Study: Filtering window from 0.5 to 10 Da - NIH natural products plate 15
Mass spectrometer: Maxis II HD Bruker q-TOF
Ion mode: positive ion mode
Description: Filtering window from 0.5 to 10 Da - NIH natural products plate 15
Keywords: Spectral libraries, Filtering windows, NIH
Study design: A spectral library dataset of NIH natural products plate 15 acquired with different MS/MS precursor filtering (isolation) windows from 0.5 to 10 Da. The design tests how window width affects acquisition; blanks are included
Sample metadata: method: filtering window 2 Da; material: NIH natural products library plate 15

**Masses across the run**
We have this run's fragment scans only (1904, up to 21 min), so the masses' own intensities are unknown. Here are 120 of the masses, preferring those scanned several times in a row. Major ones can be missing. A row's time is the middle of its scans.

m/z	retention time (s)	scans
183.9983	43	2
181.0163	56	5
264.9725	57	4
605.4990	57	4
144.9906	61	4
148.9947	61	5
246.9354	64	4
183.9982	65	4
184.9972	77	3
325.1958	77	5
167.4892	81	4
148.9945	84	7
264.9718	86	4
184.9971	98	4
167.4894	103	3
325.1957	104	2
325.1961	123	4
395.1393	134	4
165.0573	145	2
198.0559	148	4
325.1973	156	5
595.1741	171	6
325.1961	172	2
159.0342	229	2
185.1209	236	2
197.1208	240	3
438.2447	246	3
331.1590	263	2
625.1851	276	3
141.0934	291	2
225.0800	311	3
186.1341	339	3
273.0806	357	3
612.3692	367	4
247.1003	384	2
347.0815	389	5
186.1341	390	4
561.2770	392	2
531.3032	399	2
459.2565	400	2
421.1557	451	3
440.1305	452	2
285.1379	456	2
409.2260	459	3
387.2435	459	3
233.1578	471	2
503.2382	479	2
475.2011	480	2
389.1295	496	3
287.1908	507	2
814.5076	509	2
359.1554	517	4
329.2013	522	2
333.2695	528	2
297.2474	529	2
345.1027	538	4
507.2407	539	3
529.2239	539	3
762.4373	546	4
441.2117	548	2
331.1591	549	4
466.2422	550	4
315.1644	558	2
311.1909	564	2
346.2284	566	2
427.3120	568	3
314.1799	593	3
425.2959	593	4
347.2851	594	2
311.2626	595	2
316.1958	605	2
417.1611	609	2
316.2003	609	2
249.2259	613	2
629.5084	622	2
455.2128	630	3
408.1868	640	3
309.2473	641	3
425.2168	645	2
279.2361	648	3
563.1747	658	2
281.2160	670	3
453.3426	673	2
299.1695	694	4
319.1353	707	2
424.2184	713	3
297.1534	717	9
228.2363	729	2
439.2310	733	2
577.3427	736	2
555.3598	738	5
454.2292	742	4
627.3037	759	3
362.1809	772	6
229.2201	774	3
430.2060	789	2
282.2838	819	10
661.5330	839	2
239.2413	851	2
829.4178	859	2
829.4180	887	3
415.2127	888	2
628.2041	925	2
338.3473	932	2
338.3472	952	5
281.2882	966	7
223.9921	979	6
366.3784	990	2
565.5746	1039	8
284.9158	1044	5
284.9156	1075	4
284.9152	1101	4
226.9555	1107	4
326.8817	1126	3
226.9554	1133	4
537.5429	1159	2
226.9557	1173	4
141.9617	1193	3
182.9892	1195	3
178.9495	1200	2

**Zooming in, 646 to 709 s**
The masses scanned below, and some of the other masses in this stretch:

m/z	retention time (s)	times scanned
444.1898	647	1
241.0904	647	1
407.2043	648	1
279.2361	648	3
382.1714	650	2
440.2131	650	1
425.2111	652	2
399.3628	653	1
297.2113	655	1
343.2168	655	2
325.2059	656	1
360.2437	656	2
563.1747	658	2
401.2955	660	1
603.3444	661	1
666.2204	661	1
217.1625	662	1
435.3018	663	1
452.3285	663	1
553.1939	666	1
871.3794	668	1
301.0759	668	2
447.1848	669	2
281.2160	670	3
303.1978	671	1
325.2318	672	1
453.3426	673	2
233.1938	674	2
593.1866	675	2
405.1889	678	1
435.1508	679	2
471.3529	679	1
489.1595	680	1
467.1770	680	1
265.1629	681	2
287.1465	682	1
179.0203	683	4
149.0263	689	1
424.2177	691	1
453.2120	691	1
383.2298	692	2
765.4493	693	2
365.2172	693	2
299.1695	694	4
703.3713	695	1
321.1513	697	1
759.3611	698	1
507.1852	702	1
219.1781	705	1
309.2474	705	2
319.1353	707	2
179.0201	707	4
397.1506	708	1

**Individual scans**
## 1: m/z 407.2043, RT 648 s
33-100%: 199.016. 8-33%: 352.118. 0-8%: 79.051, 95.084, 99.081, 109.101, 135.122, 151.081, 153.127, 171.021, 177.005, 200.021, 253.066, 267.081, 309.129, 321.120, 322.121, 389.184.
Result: Tentative composition C16H28N6NaO5+. The call may need more than this one scan.
Annotated peaks:
- 153.127 C10H17O+
- 267.081 C7H12N6NaO4+ loss of C9H16O
- 321.120 C12H18N4NaO5+ loss of C4H10N2

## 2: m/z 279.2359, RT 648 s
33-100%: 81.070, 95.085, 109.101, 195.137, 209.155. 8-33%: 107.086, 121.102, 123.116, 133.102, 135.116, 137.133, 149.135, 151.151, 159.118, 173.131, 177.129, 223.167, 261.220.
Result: No confident match or formula.

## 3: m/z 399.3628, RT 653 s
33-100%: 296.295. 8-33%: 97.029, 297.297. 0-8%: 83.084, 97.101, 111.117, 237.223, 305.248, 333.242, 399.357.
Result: C23H47N2O3+; most likely C23H46N2O3 as [M+H]+. No structure assigned. Likely class: Carboxylic acids and derivatives.
Annotated peaks:
- 97.029 C5H5O2+
- 237.223 C16H29O+ loss of C7H18N2O2
- 296.295 C19H38NO+ loss of C4H9NO2
- 399.357 precursor
Candidates for C23H46N2O3 [M+H]+, with the chance of each:
- pendecamaine, CCCCCCCCCCCCCCCC(=O)NCCC[N+](C)(C)CC(=O)[O-]: 50%
- something else: 50%

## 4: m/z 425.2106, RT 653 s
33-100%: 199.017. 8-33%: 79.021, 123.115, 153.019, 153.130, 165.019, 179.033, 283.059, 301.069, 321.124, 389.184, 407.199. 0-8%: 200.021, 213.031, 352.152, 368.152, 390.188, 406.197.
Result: C23H34ClO5+; most likely C23H33ClO5 as [M+H]+. No structure assigned. This scan alone may not settle the call.
Annotated peaks:
- 153.019 C7H5O4+
- 165.019 C8H5O4+
- 179.033 C9H7O4+
- 213.031 C10H10ClO3+
- 321.124 C18H22ClO3+ loss of C5H12O2
- 407.199 C23H32ClO4+ loss of H2O
Candidates for C23H33ClO5 [M+H]+, with the chance of each:
- Chlorocylindrocarpol, CC(=CCc1c(O)c(Cl)c(C)c(C=O)c1O)CCC=C(C)CCC(O)C(C)(C)O: 19%
- something else: 81%

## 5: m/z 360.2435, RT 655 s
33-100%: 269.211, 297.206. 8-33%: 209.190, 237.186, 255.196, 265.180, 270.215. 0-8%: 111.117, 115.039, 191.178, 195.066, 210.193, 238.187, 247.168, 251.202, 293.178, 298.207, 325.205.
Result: C18H34NO6+; most likely C18H30O6 as [M+NH4]+. No structure assigned.
Annotated peaks:
- 115.039 C5H7O3+
- 209.190 C14H25O+ loss of C4H9NO5
- 237.186 C15H25O2+ loss of C3H9NO4
- 247.168 C16H23O2+
- 255.196 C15H27O3+ loss of C3H7NO3
- 265.180 C16H25O3+
- 269.211 C16H29O3+ loss of C2H5NO3
- 297.206 C17H29O4+ loss of CH5NO2
Candidates for C18H30O6 [M+NH4]+, with the chance of each:
- 2-(1-carboxydodecyl)-5-oxooxolane-2-carboxylic acid, CCCCCCCCCCCC(C(=O)O)C1(C(=O)O)CCC(=O)O1: 19%
- 2-(2-methoxycarbonyl-5-oxooxolan-2-yl)dodecanoic acid, CCCCCCCCCCC(C(=O)O)C1(C(=O)OC)CCC(=O)O1: 8%
- something else: 73%

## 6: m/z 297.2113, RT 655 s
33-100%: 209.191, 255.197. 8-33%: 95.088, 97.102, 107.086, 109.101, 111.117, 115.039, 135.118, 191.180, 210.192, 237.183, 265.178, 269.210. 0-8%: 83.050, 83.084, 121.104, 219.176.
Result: By mass alone: 135.118 C10H15+, 111.117 C8H15+, 109.101 C8H13+, 107.086 C8H11+, 97.102 C7H13+, 83.084 C6H11+.

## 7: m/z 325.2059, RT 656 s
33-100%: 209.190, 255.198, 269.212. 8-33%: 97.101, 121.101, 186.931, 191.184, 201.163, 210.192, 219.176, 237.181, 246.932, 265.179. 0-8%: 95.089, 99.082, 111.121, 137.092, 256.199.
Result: Appears at about the same time as scan 5, and together they fit one molecule, C18H30O6, as [M+NH4]+ there and [M+H-H2O]+ here. Going by this scan only: By mass alone: 121.101 C9H13+, 99.082 C6H11O+, 97.101 C7H13+.

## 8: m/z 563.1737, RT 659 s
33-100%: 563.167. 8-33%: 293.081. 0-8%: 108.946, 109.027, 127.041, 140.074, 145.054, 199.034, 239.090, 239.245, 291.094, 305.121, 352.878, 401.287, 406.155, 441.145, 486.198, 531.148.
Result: Mass differences fit CH4O to 531.148.

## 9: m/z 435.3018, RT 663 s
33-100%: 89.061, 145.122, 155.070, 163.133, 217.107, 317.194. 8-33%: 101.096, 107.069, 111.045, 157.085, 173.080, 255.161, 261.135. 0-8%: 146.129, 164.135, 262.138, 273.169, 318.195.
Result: [M+H]+ of C22H42O8; best candidate, uncertain: Bis[2-(2-butoxyethoxy)ethyl] hexandioate, CCCCOCCOCCOC(=O)CCCCC(=O)OCCOCCOCCCC.
Annotated peaks:
- 89.061 C4H9O2+
- 101.096 C6H13O+
- 107.069 C4H11O3+
- 111.045 C6H7O2+
- 145.122 C8H17O2+
- 155.070 C8H11O3+
- 157.085 C8H13O3+
- 163.133 C8H19O3+
- 173.080 C8H13O4+
- 217.107 C10H17O5+
- 261.135 C12H21O6+ loss of C10H22O2
- 273.169 C14H25O5+ loss of C8H18O3
- 317.194 C16H29O6+ loss of C6H14O2
Candidates for C22H42O8 [M+H]+, with the chance of each:
- Bis[2-(2-butoxyethoxy)ethyl] hexandioate, CCCCOCCOCCOC(=O)CCCCC(=O)OCCOCCOCCCC: 66%
- bis[2-[2-(2-methylpropoxy)ethoxy]ethyl] hexanedioate, CC(C)COCCOCCOC(=O)CCCCC(=O)OCCOCCOCC(C)C: 8%
- bis[2-(2-butoxyethoxy)ethyl] 2-propylpropanedioate, CCCCOCCOCCOC(=O)C(CCC)C(=O)OCCOCCOCCCC: 4%
- bis[2-(2-butoxyethoxy)ethyl] 3-methylpentanedioate, CCCCOCCOCCOC(=O)CC(C)CC(=O)OCCOCCOCCCC: 3%
- something else: 19%

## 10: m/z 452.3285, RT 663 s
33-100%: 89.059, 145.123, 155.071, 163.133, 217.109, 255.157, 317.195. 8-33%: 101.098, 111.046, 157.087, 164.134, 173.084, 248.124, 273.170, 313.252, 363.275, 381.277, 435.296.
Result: Elutes with scan 9, and the two masses fit one molecule, C22H42O8, as [M+H]+ there and [M+NH4]+ here. So this ion is probably C22H46NO8+.
Annotated peaks:
- 89.059 C4H9O2+
- 145.123 C8H17O2+
- 155.071 C8H11O3+
- 157.087 C8H13O3+
- 163.133 C8H19O3+
- 217.109 C10H17O5+
- 363.275 C19H39O6+ loss of C3H7NO2
- 435.296 C22H43O8+ loss of NH3

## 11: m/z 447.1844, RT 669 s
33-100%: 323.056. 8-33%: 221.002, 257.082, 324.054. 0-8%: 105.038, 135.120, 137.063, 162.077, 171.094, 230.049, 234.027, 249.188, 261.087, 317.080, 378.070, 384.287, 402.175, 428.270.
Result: Composition C25H28NaO6+; not identified further. This scan alone may not settle the call.

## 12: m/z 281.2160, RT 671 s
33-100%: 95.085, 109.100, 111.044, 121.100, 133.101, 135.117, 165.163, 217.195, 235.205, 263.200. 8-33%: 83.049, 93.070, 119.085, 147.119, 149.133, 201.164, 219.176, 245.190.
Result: No annotation.

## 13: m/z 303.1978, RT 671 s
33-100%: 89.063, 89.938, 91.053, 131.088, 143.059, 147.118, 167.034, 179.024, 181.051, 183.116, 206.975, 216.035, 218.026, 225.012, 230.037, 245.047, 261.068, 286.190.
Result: By mass alone: 147.118 C11H15+.

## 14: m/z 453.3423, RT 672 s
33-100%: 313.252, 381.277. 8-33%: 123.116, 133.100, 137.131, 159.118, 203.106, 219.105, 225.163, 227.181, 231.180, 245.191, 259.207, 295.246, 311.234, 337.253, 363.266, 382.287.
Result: By mass alone: 159.118 C12H15+.

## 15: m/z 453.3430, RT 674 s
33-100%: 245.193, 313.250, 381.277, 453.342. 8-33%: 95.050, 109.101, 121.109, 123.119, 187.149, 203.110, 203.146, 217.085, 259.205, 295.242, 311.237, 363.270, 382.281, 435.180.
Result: Unassigned.

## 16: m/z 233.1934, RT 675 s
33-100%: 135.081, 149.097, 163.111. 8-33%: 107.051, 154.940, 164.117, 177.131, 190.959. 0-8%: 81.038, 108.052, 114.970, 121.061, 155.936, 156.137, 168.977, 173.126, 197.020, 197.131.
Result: Tentative composition C16H25O+. This scan alone may not settle the call.
Annotated peaks:
- 135.081 C9H11O+ loss of C7H14
- 149.097 C10H13O+ loss of C6H12
- 163.111 C11H15O+ loss of C5H10

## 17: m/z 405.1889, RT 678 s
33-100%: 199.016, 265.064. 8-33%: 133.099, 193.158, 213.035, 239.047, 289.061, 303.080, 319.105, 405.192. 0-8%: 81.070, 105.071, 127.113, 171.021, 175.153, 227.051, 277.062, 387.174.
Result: By mass alone: 127.113 C8H15O+, 81.070 C6H9+.

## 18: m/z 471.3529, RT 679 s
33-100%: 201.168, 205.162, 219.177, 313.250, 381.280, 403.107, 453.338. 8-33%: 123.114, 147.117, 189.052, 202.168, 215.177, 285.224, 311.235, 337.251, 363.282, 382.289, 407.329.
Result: Tentative composition C30H47O4+.

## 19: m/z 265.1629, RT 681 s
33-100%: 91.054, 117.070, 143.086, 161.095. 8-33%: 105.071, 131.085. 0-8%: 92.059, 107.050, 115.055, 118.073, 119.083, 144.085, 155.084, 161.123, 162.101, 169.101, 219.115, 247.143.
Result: Ranked ion formulas (unconfirmed): C16H25OS+, score 0.26. By mass alone: 105.071 C8H9+, 91.054 C7H7+.

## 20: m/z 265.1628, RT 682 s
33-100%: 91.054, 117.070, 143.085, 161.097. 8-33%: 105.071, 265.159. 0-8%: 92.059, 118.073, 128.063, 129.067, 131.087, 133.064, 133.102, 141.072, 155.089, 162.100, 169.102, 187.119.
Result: Ranked ion formulas (unconfirmed): C16H25OS+, score 0.49. By mass alone: 117.070 C9H9+, 105.071 C8H9+, 91.054 C7H7+.

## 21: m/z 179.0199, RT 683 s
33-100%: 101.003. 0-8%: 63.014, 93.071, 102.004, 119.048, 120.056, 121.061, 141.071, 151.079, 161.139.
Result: Composition C4H12NaO2S2+; not identified further.
Annotated peaks:
- 101.003 C2H6NaOS+ loss of C2H6OS

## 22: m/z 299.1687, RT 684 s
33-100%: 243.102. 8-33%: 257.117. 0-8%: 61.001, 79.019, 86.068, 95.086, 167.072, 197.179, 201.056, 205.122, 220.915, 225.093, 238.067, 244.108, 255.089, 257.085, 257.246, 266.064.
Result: C19H23O3+; most likely C19H22O3 as [M+H]+. No structure assigned.
Annotated peaks:
- 243.102 C15H15O3+ loss of C4H8
- 257.117 C16H17O3+ loss of C3H6

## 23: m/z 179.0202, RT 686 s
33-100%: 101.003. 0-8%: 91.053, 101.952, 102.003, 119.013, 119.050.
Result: Ion C6H6ClF2N2+; neutral C6H5ClF2N2, RDBE 4; structure open.

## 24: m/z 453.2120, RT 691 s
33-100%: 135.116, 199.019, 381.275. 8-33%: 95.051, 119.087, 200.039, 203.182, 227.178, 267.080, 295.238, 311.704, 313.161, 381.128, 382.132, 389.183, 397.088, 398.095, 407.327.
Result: Tentative composition C21H34NaO9+.

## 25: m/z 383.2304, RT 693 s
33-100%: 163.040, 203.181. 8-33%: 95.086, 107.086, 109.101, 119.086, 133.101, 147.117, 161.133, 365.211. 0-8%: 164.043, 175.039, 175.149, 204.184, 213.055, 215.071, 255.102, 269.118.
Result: By mass alone: 161.133 C12H17+, 147.117 C11H15+, 133.101 C10H13+, 119.086 C9H11+, 109.101 C8H13+, 107.086 C8H11+, 95.086 C7H11+.

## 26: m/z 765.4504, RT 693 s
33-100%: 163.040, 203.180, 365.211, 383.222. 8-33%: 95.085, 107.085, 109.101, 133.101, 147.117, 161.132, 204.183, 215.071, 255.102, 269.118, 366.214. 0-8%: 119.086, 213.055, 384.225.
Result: By mass alone: 161.132 C12H17+, 147.117 C11H15+, 133.101 C10H13+, 119.086 C9H11+, 107.085 C8H11+.

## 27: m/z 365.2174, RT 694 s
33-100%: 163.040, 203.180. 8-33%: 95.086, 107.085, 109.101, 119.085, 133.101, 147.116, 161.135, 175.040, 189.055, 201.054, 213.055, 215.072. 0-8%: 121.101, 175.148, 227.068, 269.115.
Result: By mass alone: 133.101 C10H13+, 121.101 C9H13+, 95.086 C7H11+.

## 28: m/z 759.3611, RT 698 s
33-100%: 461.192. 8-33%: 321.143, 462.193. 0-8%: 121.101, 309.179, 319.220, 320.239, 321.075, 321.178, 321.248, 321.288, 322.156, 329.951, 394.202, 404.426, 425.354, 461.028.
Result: Ranked ion formulas (unconfirmed): C42H55N4O5S2+, score 0.09.

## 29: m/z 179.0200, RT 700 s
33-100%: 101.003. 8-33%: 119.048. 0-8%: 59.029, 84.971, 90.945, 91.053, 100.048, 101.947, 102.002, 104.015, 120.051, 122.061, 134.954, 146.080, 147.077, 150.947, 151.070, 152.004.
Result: Composition C4H12NaO2S2+; not identified further.
Annotated peaks:
- 101.003 C2H6NaOS+ loss of C2H6OS

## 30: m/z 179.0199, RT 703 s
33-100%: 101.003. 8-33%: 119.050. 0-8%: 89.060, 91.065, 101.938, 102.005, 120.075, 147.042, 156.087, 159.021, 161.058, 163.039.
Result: Composition C4H12NaO2S2+; not identified further.
Annotated peaks:
- 101.003 C2H6NaOS+ loss of C2H6OS

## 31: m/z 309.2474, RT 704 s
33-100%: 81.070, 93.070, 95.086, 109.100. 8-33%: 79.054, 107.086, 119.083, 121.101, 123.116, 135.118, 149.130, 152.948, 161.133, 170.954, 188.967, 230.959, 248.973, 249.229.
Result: Composition C19H33O3+; not identified further.
Annotated peaks:
- 79.054 C6H7+
- 81.070 C6H9+
- 93.070 C7H9+
- 95.086 C7H11+
- 107.086 C8H11+
- 121.101 C9H13+ loss of C10H20O3
- 123.116 C9H15+ loss of C10H18O3
- 135.118 C10H15+ loss of C9H18O3
- 161.133 C12H17+ loss of C7H16O3

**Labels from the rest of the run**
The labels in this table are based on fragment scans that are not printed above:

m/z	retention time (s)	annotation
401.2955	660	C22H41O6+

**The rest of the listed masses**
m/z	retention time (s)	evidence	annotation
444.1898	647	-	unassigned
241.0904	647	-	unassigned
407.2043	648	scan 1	tentatively C16H28N6NaO5+
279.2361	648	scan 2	unassigned
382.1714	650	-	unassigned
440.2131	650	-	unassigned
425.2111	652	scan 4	probably C23H33ClO5 [M+H]+
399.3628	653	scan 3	probably C23H46N2O3 [M+H]+
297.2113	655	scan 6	unassigned
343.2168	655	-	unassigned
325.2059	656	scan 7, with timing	probably [M+H-H2O]+ of the molecule that gives 360.2437 (C18H30O6)
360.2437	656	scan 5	probably C18H30O6 [M+NH4]+
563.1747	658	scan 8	unassigned
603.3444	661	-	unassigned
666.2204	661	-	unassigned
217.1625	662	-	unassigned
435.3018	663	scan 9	tentatively Bis[2-(2-butoxyethoxy)ethyl] hexandioate, C22H42O8 [M+H]+, usually a lab contaminant
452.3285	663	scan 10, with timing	probably [M+NH4]+ of the molecule that gives 435.3018 (tentatively Bis[2-(2-butoxyethoxy)ethyl] hexandioate), usually a lab contaminant
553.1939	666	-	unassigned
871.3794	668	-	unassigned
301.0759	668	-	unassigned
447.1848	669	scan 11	probably C25H28NaO6+
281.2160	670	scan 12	unassigned
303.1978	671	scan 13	unassigned
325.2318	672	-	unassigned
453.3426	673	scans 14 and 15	unassigned
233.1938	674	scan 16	tentatively C16H25O+
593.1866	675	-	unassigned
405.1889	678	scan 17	unassigned
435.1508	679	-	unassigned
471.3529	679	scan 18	tentatively C30H47O4+
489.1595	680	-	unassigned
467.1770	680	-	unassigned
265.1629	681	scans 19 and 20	unassigned
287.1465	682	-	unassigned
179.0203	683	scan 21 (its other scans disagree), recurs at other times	C4H12NaO2S2+ (perhaps background, or a peak's tail)
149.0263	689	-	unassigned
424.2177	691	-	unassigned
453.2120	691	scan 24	tentatively C21H34NaO9+
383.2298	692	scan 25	unassigned
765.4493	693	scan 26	unassigned
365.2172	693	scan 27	unassigned
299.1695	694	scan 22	probably C19H22O3 [M+H]+
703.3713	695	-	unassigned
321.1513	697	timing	probably [M+Na]+ of the molecule that gives 299.1695 (C19H22O3)
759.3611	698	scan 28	unassigned
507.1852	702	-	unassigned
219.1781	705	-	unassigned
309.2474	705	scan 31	C19H33O3+
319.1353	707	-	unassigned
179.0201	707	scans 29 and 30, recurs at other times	C4H12NaO2S2+ (perhaps background, or a peak's tail)
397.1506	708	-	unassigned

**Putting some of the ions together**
- At 656 s, 2 masses probably come from one molecule, C18H30O6: 360.2437 [M+NH4]+ and 325.2059 [M+H-H2O]+.
- At 663 s, 2 masses probably come from one molecule, tentatively Bis[2-(2-butoxyethoxy)ethyl] hexandioate (C22H42O8), usually a lab contaminant: 435.3018 [M+H]+ and 452.3285 [M+NH4]+.
- At 694 s, 2 masses probably come from one molecule, C19H22O3: 299.1695 [M+H]+ and 321.1513 [M+Na]+.